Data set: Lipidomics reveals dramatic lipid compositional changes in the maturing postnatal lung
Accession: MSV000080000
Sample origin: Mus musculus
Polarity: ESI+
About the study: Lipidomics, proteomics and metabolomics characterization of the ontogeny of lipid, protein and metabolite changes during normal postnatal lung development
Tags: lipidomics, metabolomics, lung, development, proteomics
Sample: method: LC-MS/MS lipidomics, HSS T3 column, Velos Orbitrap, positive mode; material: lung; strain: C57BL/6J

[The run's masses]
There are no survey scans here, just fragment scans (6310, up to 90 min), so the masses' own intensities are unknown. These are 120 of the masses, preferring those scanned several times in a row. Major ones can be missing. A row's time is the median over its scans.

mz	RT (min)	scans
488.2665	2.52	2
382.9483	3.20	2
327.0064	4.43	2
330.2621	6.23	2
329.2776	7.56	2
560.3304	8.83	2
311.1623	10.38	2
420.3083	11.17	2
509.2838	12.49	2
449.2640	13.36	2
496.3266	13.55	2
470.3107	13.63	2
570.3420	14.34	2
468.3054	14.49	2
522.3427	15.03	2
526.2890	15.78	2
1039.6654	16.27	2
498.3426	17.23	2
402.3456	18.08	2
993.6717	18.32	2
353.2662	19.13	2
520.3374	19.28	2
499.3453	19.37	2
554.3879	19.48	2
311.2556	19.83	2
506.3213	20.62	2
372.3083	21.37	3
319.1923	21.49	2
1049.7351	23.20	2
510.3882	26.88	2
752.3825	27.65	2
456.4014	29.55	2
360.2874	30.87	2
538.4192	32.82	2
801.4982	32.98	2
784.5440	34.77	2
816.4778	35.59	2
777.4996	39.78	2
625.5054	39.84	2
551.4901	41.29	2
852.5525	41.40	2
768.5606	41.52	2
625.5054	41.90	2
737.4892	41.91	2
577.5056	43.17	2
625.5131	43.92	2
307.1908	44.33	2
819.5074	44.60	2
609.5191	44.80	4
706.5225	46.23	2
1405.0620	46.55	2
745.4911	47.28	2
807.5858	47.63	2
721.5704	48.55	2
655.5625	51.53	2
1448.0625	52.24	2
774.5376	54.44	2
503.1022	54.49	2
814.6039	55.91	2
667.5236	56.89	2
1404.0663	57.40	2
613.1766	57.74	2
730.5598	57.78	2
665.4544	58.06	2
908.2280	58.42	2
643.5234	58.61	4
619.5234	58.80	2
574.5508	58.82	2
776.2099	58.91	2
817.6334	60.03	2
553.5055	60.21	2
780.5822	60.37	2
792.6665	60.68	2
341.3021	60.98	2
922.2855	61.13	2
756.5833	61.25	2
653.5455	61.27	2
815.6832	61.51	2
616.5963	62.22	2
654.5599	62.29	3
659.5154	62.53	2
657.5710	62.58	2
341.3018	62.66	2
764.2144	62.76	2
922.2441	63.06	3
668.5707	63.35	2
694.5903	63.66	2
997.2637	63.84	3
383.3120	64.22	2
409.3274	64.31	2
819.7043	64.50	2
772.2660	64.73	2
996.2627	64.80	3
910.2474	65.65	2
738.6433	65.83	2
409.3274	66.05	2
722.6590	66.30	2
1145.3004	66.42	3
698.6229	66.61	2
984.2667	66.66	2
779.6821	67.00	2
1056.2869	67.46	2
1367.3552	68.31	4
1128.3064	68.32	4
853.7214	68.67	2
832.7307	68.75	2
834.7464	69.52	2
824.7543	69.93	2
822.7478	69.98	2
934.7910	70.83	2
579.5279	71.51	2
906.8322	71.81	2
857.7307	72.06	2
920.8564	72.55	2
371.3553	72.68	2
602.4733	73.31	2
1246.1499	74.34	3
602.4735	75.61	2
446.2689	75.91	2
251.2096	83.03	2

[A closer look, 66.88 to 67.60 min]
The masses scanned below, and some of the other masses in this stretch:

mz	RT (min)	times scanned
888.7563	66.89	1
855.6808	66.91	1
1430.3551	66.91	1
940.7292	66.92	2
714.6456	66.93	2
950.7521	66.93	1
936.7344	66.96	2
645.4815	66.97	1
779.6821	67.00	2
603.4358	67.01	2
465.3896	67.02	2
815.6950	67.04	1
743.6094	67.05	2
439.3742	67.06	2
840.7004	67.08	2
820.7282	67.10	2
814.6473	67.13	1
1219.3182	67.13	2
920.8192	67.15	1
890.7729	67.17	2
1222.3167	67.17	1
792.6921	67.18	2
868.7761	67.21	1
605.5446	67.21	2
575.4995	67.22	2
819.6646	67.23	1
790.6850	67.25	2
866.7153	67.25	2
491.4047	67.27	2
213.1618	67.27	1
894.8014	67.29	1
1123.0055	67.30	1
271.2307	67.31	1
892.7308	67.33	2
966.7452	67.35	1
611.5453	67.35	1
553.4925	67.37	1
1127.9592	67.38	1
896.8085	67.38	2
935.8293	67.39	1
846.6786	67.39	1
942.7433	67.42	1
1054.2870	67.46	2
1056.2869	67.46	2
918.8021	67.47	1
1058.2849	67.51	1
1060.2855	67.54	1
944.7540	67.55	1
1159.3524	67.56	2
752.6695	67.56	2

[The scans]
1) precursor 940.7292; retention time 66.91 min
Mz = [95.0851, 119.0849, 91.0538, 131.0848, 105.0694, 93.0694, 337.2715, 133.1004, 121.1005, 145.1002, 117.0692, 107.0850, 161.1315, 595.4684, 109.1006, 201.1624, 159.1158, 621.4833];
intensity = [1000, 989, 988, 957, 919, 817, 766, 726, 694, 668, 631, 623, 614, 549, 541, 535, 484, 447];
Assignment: triacylglycerol; TG 58:12; C61H94O6; [M+NH4]+.
Annotated peaks:
91.0538 C7H7+
93.0694 C7H9+
95.0851 C7H11+
105.0694 C8H9+
107.0850 C8H11+
109.1006 C8H13+
117.0692 C9H9+
119.0849 C9H11+
121.1005 C9H13+
131.0848 C10H11+
133.1004 C10H13+
145.1002 C11H13+
159.1158 C12H15+
161.1315 C12H17+
201.1624 C15H21+
337.2715 C21H37O3+
595.4684 C39H63O4+
621.4833 C41H65O4+

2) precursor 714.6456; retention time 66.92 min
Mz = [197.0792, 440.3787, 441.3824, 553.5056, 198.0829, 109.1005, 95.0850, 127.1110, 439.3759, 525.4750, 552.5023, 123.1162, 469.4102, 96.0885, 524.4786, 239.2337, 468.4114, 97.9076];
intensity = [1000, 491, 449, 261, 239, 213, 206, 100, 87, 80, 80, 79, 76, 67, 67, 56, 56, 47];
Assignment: Low-mass fragments fit 127.1110 C8H15O+, 123.1162 C9H15+, 109.1005 C8H13+, 95.0850 C7H11+.

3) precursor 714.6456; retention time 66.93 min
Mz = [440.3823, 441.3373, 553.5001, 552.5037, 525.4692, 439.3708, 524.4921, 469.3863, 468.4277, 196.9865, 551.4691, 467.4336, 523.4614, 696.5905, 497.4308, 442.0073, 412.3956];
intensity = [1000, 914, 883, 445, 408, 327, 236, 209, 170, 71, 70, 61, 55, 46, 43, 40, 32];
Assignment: Tentative composition C43H86NO6+. What was isolated is the M+2 isotope of that ion.

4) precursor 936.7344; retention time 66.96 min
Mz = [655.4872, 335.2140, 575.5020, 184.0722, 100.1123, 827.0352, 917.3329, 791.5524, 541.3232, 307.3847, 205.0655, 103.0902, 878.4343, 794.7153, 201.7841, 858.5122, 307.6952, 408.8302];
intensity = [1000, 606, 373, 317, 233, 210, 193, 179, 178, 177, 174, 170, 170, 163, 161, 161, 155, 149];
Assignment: Tentative composition C55H103NO8P+.

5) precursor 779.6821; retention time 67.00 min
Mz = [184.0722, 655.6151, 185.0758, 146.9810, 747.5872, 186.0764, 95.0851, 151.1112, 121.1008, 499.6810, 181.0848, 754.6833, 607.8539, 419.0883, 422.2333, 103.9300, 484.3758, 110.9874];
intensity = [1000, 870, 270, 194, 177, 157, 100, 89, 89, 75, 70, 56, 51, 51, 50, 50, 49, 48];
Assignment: Low-mass fragments fit 151.1112 C10H15O+, 121.1008 C9H13+, 95.0851 C7H11+.

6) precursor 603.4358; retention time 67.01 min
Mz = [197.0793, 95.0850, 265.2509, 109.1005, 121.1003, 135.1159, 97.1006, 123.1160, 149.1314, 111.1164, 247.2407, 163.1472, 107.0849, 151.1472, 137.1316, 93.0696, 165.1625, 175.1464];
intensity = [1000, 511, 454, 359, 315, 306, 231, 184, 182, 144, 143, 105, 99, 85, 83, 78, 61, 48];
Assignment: Tentative composition C40H59O4+. Confidence 0.59.
Annotated peaks:
93.0696 C7H9+
95.0850 C7H11+
97.1006 C7H13+
107.0849 C8H11+
109.1005 C8H13+
111.1164 C8H15+
121.1003 C9H13+
123.1160 C9H15+
135.1159 C10H15+
137.1316 C10H17+
149.1314 C11H17+
151.1472 C11H19+
163.1472 C12H19+
165.1625 C12H21+
175.1464 C13H19+
197.0793 C10H13O4+
247.2407 C18H31+
265.2509 C18H33O+

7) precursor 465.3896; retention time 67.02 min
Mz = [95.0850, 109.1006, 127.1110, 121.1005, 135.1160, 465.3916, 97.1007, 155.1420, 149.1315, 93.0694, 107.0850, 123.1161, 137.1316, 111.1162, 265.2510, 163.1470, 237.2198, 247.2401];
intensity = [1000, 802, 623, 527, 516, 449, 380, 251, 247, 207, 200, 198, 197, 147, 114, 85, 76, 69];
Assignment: Ion formula C29H53O4+; adduct and structure open. Confidence 0.98. Likely class: Glycerolipids.
Annotated peaks:
93.0694 C7H9+
95.0850 C7H11+
97.1007 C7H13+
107.0850 C8H11+
109.1006 C8H13+
111.1162 C8H15+
121.1005 C9H13+
123.1161 C9H15+
127.1110 C8H15O+
135.1160 C10H15+
137.1316 C10H17+
149.1315 C11H17+
155.1420 C10H19O+
163.1470 C12H19+
237.2198 C16H29O+
247.2401 C18H31+
265.2510 C18H33O+
465.3916 precursor

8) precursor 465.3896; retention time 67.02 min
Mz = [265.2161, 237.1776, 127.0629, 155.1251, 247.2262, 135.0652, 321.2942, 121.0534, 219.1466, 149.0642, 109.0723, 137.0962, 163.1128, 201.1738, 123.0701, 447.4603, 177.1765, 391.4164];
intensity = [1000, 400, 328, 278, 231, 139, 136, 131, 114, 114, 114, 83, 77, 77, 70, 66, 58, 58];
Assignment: Ion formula C29H53O4+; adduct and structure open. This scan alone may not settle the call.

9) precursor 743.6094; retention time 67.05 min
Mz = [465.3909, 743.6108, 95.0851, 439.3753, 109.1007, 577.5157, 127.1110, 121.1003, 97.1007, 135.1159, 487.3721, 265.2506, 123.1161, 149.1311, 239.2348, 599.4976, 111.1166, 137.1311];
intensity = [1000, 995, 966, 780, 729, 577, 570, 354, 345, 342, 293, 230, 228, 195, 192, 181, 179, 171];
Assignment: Tentative composition C45H84NaO6+. Confidence 0.52.
Annotated peaks:
95.0851 C7H11+
97.1007 C7H13+
109.1007 C8H13+
111.1166 C8H15+
121.1003 C9H13+
123.1161 C9H15+
127.1110 C8H15O+
135.1159 C10H15+
137.1311 C10H17+
149.1311 C11H17+
239.2348 C16H31O+
265.2506 C18H33O+
487.3721 C29H52NaO4+
599.4976 C37H68NaO4+
743.6108 precursor

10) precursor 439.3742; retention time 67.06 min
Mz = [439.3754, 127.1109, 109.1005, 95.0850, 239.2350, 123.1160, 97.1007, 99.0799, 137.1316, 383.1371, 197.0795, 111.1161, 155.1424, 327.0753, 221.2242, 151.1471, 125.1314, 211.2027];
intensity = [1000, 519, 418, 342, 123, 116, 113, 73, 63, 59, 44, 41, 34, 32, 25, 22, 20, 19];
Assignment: Likely formula C27H52O5 ([M+H-H2O]+, ion C27H51O4+). Confidence 0.94.
Annotated peaks:
95.0850 C7H11+
97.1007 C7H13+
99.0799 C6H11O+
109.1005 C8H13+
111.1161 C8H15+
123.1160 C9H15+
127.1109 C8H15O+
137.1316 C10H17+
151.1471 C11H19+
155.1424 C10H19O+
221.2242 C16H29+
239.2350 C16H31O+
439.3754 precursor

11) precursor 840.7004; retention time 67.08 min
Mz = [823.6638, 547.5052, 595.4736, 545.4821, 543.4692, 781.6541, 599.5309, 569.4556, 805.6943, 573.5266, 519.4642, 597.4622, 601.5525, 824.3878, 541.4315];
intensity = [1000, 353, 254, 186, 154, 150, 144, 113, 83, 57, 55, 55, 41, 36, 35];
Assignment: Tentative composition C53H94NO6+.

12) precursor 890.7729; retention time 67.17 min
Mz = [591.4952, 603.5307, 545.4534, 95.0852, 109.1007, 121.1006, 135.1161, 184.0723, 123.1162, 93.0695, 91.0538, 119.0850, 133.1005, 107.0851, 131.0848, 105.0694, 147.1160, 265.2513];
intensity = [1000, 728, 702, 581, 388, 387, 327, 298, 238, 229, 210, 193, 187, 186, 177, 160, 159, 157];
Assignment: Low-mass fragments fit 147.1160 C11H15+, 135.1161 C10H15+, 133.1005 C10H13+, 131.0848 C10H11+, 123.1162 C9H15+, 121.1006 C9H13+, 119.0850 C9H11+, 109.1007 C8H13+, 107.0851 C8H11+, 105.0694 C8H9+, 95.0852 C7H11+, 93.0695 C7H9+, 91.0538 C7H7+. Possible markers: 91.0538 (benzyl or tropylium).

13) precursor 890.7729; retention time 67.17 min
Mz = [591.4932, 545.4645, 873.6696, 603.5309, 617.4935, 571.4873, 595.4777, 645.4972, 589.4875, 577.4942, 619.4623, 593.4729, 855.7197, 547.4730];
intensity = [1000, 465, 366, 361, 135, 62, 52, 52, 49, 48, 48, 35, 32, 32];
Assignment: Tentative composition C55H104NO7+. Confidence 0.53.
Annotated peaks:
571.4873 C34H67O6+
591.4932 C37H67O5+
603.5309 C39H71O4+

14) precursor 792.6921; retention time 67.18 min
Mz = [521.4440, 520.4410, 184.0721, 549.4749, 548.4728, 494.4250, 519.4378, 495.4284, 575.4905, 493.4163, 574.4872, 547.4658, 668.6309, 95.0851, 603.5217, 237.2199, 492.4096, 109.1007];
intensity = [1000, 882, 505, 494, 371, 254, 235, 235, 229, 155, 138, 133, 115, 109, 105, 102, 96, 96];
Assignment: Low-mass fragments fit 109.1007 C8H13+, 95.0851 C7H11+.

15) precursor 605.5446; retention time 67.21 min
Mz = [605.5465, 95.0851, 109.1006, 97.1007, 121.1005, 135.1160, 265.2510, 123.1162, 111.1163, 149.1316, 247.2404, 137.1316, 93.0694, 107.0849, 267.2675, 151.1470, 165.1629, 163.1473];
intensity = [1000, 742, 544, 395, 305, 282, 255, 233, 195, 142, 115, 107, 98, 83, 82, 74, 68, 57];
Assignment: Likely formula C39H74O5 ([M+H-H2O]+, ion C39H73O4+). Confidence 0.95. Likely class: Glycerolipids.
Annotated peaks:
93.0694 C7H9+
95.0851 C7H11+
97.1007 C7H13+
107.0849 C8H11+
109.1006 C8H13+
111.1163 C8H15+
121.1005 C9H13+
123.1162 C9H15+
135.1160 C10H15+
137.1316 C10H17+
149.1316 C11H17+
151.1470 C11H19+
163.1473 C12H19+
165.1629 C12H21+
247.2404 C18H31+
265.2510 C18H33O+
267.2675 C18H35O+
605.5465 precursor

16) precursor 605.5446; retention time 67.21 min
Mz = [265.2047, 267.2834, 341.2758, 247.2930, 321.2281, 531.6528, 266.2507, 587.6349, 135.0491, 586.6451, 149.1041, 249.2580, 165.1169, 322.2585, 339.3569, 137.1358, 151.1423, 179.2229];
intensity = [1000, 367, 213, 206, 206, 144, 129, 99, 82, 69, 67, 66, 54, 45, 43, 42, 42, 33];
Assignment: Ion formula C39H73O4+; adduct and structure open. This scan alone may not settle the call.

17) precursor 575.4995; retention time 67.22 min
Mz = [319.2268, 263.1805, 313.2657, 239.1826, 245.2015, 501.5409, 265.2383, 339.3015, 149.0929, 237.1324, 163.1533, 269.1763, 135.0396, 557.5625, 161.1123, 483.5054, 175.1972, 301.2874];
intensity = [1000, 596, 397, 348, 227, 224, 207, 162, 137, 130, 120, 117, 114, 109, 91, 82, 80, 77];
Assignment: Ion formula C37H67O4+; adduct and structure open. This scan alone may not settle the call.

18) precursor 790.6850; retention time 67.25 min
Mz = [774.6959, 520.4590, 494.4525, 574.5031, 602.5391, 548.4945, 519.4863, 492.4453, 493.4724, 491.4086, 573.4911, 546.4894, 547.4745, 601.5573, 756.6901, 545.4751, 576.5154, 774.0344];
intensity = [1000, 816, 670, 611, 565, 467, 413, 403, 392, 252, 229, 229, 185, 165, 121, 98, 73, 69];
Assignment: Tentative composition C49H92NO6+.

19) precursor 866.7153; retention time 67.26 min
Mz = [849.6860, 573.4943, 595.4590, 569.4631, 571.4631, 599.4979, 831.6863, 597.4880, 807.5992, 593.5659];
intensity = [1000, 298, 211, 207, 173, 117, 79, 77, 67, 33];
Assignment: Ion formula C55H96NO6+; adduct and structure open.

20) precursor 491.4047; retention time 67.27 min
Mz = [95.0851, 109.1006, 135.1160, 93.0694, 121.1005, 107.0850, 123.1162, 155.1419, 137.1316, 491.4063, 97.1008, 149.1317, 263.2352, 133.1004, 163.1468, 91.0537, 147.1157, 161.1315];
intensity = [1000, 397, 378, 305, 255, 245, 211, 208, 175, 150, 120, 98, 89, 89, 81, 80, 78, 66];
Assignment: Tentative composition C31H55O4+.
Annotated peaks:
91.0537 C7H7+
93.0694 C7H9+
95.0851 C7H11+
97.1008 C7H13+
107.0850 C8H11+
109.1006 C8H13+
121.1005 C9H13+
123.1162 C9H15+
133.1004 C10H13+
135.1160 C10H15+
137.1316 C10H17+
147.1157 C11H15+
149.1317 C11H17+
155.1419 C10H19O+
161.1315 C12H17+
163.1468 C12H19+
263.2352 C18H31O+
491.4063 precursor

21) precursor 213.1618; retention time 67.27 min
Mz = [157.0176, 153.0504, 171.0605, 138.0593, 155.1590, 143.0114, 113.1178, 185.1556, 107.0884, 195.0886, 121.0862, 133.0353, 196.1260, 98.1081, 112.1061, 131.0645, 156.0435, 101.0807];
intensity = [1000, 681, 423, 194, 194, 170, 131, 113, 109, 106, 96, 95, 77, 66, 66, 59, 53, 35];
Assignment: Ion formula C16H21+; adduct and structure open. This scan alone may not settle the call. Much of the strong signal is not assigned to this ion.

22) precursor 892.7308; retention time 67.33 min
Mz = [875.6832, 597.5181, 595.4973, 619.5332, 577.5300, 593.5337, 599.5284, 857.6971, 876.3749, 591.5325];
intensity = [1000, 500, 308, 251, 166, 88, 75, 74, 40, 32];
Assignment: Tentative composition C57H98NO6+.

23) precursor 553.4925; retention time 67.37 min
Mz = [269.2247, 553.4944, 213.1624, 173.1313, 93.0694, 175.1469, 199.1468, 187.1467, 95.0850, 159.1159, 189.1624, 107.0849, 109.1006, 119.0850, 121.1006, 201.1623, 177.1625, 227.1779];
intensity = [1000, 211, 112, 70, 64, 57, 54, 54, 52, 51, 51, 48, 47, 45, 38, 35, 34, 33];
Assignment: Tentatively VAE 18:0, CCCCCCCCCCCCCCCCCC(=O)OCC=C(C)C=CC=C(C)C=CC1=C(C)CCCC1(C)C or a related isomer (C38H64O2, [M+H]+). Confidence 0.67.
Annotated peaks:
93.0694 C7H9+
95.0850 C7H11+
107.0849 C8H11+
109.1006 C8H13+
119.0850 C9H11+
159.1159 C12H15+
173.1313 C13H17+
175.1469 C13H19+
187.1467 C14H19+
189.1624 C14H21+
199.1468 C15H19+
213.1624 C16H21+
269.2247 C20H29+
553.4944 precursor

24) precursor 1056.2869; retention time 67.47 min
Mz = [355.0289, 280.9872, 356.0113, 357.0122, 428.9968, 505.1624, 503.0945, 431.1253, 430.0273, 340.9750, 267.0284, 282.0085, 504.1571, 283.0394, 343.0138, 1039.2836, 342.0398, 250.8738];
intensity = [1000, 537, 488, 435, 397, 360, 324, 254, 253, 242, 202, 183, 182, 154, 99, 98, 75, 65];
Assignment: Likely siloxane background ion. This scan alone may not settle the call. Confidence 0.93.

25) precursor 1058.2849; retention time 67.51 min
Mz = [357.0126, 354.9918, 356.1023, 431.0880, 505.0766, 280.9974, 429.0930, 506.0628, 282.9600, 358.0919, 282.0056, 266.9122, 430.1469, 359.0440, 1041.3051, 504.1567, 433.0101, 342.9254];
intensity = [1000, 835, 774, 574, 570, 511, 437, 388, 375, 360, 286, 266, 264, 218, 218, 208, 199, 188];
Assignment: Likely siloxane background ion. This scan alone may not settle the call. Confidence 0.93.

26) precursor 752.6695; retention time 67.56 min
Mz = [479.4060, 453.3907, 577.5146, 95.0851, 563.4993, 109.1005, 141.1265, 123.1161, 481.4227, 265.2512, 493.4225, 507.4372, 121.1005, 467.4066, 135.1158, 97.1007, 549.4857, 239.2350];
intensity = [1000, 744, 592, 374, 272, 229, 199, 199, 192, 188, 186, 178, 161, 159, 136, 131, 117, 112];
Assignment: triacylglycerol; TG 43:1; C46H86O6; [M+NH4]+. Only the total of carbons and double bonds is known.
Annotated peaks:
95.0851 C7H11+
97.1007 C7H13+
109.1005 C8H13+
121.1005 C9H13+
123.1161 C9H15+
135.1158 C10H15+
141.1265 C9H17O+
239.2350 C16H31O+
265.2512 C18H33O+
453.3907 C28H53O4+
467.4066 C29H55O4+
479.4060 C30H55O4+
481.4227 C30H57O4+
493.4225 C31H57O4+
507.4372 C32H59O4+
549.4857 C35H65O4+
563.4993 C36H67O4+
577.5146 C37H69O4+

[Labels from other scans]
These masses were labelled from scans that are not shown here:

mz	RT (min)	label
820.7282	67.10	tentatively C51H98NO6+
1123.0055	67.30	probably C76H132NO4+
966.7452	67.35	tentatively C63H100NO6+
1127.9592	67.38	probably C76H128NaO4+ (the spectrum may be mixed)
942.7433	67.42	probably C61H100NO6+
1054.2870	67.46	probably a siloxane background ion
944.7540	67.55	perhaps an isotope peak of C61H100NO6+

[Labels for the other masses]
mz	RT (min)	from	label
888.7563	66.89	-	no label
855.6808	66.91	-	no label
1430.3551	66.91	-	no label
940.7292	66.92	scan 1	TG 58:12, C61H94O6 [M+NH4]+
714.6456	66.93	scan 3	perhaps an isotope peak of C43H86NO6+
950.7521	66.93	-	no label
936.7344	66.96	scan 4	tentatively C55H103NO8P+
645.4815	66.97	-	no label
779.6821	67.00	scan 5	no label
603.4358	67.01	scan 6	tentatively C40H59O4+
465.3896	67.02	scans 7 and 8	C29H53O4+
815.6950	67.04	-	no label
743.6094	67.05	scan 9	tentatively C45H84NaO6+
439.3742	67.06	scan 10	probably C27H52O5 [M+H-H2O]+
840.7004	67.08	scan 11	tentatively C53H94NO6+
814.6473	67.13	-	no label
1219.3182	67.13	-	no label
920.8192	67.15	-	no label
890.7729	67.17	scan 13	tentatively C55H104NO7+
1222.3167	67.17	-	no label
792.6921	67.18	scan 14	no label
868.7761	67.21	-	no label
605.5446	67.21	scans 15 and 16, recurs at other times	probably C39H74O5 [M+H-H2O]+ (perhaps background, or a peak's tail)
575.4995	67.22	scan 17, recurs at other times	probably C37H67O4+ (perhaps background, or a peak's tail)
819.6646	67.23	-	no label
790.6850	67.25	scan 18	tentatively C49H92NO6+
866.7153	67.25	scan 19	probably C55H96NO6+
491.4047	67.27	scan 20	tentatively C31H55O4+
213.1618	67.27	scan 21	probably C16H21+ (the spectrum may be mixed)
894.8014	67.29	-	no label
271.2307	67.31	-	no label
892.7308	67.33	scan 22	tentatively C57H98NO6+
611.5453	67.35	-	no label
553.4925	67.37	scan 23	tentatively VAE 18:0 or an isomer, C38H64O2 [M+H]+
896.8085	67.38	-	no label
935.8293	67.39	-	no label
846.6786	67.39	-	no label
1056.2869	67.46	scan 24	probably a siloxane background ion
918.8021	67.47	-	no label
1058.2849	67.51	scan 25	probably a siloxane background ion
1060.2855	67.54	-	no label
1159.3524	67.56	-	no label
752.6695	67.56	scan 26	TG 43:1, C46H86O6 [M+NH4]+